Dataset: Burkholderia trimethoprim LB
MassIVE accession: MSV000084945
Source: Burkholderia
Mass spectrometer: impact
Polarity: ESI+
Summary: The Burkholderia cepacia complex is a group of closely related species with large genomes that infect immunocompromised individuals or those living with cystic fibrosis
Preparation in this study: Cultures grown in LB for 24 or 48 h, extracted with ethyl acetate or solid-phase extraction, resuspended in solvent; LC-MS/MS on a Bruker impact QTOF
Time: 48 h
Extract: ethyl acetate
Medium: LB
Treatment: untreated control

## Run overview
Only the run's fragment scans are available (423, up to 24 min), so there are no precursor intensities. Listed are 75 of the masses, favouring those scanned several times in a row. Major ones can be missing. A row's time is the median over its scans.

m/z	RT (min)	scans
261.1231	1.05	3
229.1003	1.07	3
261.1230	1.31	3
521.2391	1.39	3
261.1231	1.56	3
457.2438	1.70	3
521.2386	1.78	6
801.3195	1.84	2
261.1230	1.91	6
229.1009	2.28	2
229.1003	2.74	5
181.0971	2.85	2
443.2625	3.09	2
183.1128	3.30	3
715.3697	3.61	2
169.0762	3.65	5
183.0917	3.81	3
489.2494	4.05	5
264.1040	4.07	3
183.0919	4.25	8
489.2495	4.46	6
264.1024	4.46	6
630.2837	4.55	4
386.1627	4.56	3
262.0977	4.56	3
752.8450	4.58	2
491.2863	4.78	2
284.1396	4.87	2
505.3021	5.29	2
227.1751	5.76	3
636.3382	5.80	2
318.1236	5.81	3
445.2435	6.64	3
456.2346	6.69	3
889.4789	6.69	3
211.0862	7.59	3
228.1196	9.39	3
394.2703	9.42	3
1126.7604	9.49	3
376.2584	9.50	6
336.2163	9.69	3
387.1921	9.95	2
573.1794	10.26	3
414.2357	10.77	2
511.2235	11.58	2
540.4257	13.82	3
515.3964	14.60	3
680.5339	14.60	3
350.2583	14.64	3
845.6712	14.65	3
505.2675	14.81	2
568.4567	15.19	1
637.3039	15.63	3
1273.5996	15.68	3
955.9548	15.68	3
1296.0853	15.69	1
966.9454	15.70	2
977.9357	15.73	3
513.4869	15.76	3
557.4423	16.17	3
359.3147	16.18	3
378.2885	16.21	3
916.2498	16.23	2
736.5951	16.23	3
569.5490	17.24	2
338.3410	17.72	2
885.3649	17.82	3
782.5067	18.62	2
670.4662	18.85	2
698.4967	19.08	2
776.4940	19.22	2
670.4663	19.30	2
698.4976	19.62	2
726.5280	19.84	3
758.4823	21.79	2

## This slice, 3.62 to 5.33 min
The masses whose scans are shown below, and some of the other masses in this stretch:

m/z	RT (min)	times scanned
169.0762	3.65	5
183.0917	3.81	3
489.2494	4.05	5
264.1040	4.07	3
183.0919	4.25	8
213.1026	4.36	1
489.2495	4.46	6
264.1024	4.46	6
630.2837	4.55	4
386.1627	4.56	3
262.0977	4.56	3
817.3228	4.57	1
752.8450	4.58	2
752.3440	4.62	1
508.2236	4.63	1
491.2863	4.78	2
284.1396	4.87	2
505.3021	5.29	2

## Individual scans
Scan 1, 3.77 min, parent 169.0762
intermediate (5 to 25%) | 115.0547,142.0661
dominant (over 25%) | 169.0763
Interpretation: [M+H]+ of C11H8N2; best candidate, uncertain: Norharman, c1ccc2c(c1)[nH]c1cnccc12. Class: Indoles and derivatives.
Chance of each structure for C11H8N2 [M+H]+: 54% Norharman, c1ccc2c(c1)[nH]c1cnccc12; 4% 5-Carboline, c1ccc2c(c1)[nH]c1ccncc12; 42% not listed
Annotated peaks: 115.0547: C9H7+ loss of C2H2N2; 142.0661: C10H8N+ loss of HCN; 169.0763: C11H9N2+ (precursor)

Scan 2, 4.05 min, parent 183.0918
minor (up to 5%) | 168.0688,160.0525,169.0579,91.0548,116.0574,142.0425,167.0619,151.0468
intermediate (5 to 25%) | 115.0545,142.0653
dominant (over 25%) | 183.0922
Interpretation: [M+H]+ of C12H10N2, probably Harman, Cc1nccc2c1[nH]c1ccccc12. Class: Harmala alkaloids.
Chance of each structure for C12H10N2 [M+H]+: 89% Harman, Cc1nccc2c1[nH]c1ccccc12; 11% not listed
Annotated peaks: 91.0548: C7H7+ loss of C5H4N2; 115.0545: C9H7+ loss of C3H4N2; 142.0653: C10H8N+ loss of C2H3N; 168.0688: C11H8N2+•; 183.0922: C12H11N2+ (precursor)

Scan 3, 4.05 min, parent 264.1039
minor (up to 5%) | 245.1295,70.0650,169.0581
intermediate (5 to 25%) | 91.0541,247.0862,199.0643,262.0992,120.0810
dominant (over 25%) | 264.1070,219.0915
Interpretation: Fragments with one fitting formula: 120.0810 C8H10N+, 91.0541 C7H7+, 70.0650 C4H8N+.

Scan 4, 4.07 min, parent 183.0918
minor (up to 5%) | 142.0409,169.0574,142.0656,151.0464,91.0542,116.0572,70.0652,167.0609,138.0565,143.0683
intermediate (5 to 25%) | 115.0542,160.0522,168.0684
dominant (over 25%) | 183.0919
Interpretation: [M+H]+ of C12H10N2, probably Harman, Cc1nccc2c1[nH]c1ccccc12. Class: Harmala alkaloids.
Chance of each structure for C12H10N2 [M+H]+: 86% Harman, Cc1nccc2c1[nH]c1ccccc12; 14% not listed
Annotated peaks: 91.0542: C7H7+ loss of C5H4N2; 115.0542: C9H7+ loss of C3H4N2; 142.0656: C10H8N+ loss of C2H3N; 167.0609: C11H7N2+ loss of CH4; 168.0684: C11H8N2+•; 183.0919: C12H11N2+ (precursor)

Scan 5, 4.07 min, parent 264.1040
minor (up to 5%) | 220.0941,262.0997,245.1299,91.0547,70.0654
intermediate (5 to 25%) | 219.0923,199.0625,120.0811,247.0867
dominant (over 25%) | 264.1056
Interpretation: Fragments with one fitting formula: 120.0811 C8H10N+, 91.0547 C7H7+, 70.0654 C4H8N+.

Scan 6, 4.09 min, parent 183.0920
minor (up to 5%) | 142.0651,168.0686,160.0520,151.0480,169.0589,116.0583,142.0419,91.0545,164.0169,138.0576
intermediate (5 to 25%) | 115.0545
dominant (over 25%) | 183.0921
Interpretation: [M+H]+ of C12H10N2, probably Harman, Cc1nccc2c1[nH]c1ccccc12. Class: Harmala alkaloids. This scan alone may not settle the call.
Chance of each structure for C12H10N2 [M+H]+: 82% Harman, Cc1nccc2c1[nH]c1ccccc12; 18% not listed
Annotated peaks: 91.0545: C7H7+ loss of C5H4N2; 115.0545: C9H7+ loss of C3H4N2; 142.0651: C10H8N+ loss of C2H3N; 168.0686: C11H8N2+•; 183.0921: C12H11N2+ (precursor)

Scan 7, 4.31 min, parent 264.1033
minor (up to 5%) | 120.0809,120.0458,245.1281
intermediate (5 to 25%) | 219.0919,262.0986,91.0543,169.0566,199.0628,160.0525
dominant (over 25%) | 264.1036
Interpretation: Tentative composition C17H14NO2+. This scan alone may not settle the call.

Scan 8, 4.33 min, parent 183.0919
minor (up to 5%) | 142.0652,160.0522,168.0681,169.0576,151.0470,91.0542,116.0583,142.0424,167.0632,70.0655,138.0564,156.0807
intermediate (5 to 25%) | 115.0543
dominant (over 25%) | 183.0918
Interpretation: [M+H]+ of C12H10N2, probably Harman, Cc1nccc2c1[nH]c1ccccc12. Class: Harmala alkaloids.
Chance of each structure for C12H10N2 [M+H]+: 88% Harman, Cc1nccc2c1[nH]c1ccccc12; 12% not listed
Annotated peaks: 91.0542: C7H7+ loss of C5H4N2; 115.0543: C9H7+ loss of C3H4N2; 142.0652: C10H8N+ loss of C2H3N; 156.0807: C11H10N+ loss of HCN; 168.0681: C11H8N2+•; 183.0918: C12H11N2+ (precursor)

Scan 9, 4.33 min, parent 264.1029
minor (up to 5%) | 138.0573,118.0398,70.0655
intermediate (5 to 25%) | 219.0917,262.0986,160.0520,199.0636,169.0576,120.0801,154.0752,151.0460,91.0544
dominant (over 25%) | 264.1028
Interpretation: Tentative composition C17H14NO2+. This scan alone may not settle the call.

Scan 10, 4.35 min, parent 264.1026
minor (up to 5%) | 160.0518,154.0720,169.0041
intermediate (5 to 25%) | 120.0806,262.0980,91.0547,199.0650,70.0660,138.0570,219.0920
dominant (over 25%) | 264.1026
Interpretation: Tentative composition C17H14NO2+. This scan alone may not settle the call.

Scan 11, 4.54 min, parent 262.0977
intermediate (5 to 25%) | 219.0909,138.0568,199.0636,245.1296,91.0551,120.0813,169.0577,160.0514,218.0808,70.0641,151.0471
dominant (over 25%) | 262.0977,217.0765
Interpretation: C16H12N3O+; most likely C16H11N3O as [M+H]+. No structure assigned.
Chance of each structure for C16H11N3O [M+H]+: 49% 10H-indolo[3,2-b]quinoline-11-carboxamide, NC(=O)c1c2ccccc2nc2c1[nH]c1ccccc12; 3% 5-cyanobenzo[b][1]benzazepine-11-carboxamide, N#CC1=Cc2ccccc2N(C(N)=O)c2ccccc21; 48% not listed
Annotated peaks: 91.0551: C7H7+; 160.0514: C8H6N3O+; 217.0765: C15H9N2+ loss of CH3NO; 219.0909: C15H11N2+ loss of HNCO; 262.0977: C16H12N3O+ (precursor)

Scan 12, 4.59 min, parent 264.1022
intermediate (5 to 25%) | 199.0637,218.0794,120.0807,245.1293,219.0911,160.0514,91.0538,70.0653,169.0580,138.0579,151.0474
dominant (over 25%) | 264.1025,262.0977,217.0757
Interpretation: Fragments with one fitting formula: 91.0538 C7H7+, 70.0653 C4H8N+.

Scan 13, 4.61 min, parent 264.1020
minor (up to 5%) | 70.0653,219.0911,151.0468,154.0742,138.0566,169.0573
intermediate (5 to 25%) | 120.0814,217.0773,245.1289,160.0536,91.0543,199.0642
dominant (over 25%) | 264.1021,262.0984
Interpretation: Fragments with one fitting formula: 120.0814 C8H10N+, 91.0543 C7H7+, 70.0653 C4H8N+.

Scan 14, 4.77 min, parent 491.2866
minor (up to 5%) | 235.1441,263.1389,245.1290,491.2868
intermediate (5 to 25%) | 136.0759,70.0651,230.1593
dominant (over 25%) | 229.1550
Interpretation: [M+H]+ of C25H38N4O6; a weak lead is tyrosyl-l-valyl-l-prolyl-l-leucine, CC(C)CC(NC(=O)C1CCCN1C(=O)C(NC(=O)C(N)Cc1ccc(O)cc1)C(C)C)C(=O)O or something close to it.
Chance of each structure for C25H38N4O6 [M+H]+: 40% tyrosyl-l-valyl-l-prolyl-l-leucine, CC(C)CC(NC(=O)C1CCCN1C(=O)C(NC(=O)C(N)Cc1ccc(O)cc1)C(C)C)C(=O)O; 4% CCC(C)C(NC(=O)C1CCCN1C(=O)C(NC(=O)C(N)Cc1ccc(O)cc1)C(C)C)C(=O)O (in silico); 56% not listed
Annotated peaks: 70.0651: C4H8N+; 136.0759: C8H10NO+; 229.1550: C11H21N2O3+; 235.1441: C13H19N2O2+; 263.1389: C14H19N2O3+; 491.2868: C25H39N4O6+ (precursor)

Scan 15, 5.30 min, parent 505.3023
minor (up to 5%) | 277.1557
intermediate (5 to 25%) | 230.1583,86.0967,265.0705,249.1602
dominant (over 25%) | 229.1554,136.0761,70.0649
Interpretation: [M+H]+ of C26H40N4O6; a weak lead is CCC(C)C(NC(=O)C1CCCN1C(=O)C(NC(=O)C(N)Cc1ccc(O)cc1)C(C)CC)C(=O)O or something close to it.
Annotated peaks: 70.0649: C4H8N+; 86.0967: C5H12N+; 136.0761: C8H10NO+; 229.1554: C11H21N2O3+; 249.1602: C14H21N2O2+

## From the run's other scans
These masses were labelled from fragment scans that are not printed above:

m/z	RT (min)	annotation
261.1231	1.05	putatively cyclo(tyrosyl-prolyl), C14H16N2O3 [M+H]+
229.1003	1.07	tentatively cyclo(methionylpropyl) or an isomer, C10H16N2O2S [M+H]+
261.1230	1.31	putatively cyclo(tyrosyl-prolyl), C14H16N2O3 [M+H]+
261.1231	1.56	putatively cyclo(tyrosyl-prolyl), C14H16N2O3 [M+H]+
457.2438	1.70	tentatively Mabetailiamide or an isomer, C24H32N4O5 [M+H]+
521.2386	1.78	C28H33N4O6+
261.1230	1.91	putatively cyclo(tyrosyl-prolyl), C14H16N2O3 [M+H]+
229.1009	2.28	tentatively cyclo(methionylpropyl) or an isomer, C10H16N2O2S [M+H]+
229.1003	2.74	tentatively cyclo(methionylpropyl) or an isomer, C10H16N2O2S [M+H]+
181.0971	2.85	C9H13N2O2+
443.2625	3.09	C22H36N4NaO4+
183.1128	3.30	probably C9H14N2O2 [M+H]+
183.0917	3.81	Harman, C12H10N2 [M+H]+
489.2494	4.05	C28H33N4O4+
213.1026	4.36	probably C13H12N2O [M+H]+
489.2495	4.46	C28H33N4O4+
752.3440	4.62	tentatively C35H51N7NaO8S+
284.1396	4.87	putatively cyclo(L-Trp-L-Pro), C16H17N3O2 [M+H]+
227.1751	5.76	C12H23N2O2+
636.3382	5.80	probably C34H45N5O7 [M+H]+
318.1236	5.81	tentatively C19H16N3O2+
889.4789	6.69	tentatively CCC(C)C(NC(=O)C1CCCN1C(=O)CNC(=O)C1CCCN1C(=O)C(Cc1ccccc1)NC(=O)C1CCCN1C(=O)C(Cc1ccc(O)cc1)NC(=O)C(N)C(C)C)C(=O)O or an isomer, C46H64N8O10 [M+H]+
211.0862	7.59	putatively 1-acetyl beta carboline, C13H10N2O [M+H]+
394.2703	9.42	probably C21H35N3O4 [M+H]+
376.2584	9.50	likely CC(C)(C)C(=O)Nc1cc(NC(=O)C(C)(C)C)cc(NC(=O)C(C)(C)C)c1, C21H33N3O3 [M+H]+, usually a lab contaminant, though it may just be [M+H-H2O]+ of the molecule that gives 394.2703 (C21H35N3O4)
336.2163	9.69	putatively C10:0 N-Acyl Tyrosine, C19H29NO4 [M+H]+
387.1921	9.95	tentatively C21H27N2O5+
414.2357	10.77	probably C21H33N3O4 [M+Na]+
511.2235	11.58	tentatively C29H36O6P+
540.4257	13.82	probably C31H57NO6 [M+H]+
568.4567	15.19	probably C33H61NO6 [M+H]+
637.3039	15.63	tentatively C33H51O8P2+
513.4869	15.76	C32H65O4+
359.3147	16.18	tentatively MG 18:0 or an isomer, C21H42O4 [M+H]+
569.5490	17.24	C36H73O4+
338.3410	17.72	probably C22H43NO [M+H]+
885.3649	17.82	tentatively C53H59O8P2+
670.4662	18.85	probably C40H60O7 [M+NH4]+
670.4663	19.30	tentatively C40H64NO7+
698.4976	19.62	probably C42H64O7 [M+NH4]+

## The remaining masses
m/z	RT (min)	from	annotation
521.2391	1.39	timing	probably [2M+H]+ of the molecule that gives 261.1230 (putatively cyclo(tyrosyl-prolyl))
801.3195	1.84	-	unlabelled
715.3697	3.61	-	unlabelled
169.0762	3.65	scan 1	tentatively Norharman, C11H8N2 [M+H]+
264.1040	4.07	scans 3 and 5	unlabelled
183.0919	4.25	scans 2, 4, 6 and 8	likely Harman, C12H10N2 [M+H]+
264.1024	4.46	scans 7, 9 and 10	tentatively C17H14NO2+
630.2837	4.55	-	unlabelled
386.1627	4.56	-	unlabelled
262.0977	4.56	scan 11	probably C16H11N3O [M+H]+
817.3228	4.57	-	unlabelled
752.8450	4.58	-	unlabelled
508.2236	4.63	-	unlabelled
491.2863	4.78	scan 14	tentatively tyrosyl-l-valyl-l-prolyl-l-leucine or an isomer, C25H38N4O6 [M+H]+
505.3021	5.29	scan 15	tentatively CCC(C)C(NC(=O)C1CCCN1C(=O)C(NC(=O)C(N)Cc1ccc(O)cc1)C(C)CC)C(=O)O or an isomer, C26H40N4O6 [M+H]+
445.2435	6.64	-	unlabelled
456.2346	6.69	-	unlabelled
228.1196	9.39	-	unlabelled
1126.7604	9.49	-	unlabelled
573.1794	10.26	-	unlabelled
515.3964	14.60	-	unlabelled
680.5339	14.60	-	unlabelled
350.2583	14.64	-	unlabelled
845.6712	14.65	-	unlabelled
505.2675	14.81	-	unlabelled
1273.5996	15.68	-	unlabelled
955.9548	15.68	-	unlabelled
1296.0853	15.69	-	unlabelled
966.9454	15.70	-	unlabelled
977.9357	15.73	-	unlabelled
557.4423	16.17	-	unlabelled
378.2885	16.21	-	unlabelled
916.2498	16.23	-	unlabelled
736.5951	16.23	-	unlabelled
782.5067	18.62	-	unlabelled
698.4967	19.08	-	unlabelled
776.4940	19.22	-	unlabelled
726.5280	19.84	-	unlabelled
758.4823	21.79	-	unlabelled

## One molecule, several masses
- At 1.31 min, 2 masses probably come from one molecule, putatively cyclo(tyrosyl-prolyl) (C14H16N2O3): 261.1230 [M+H]+ and 521.2391 [2M+H]+.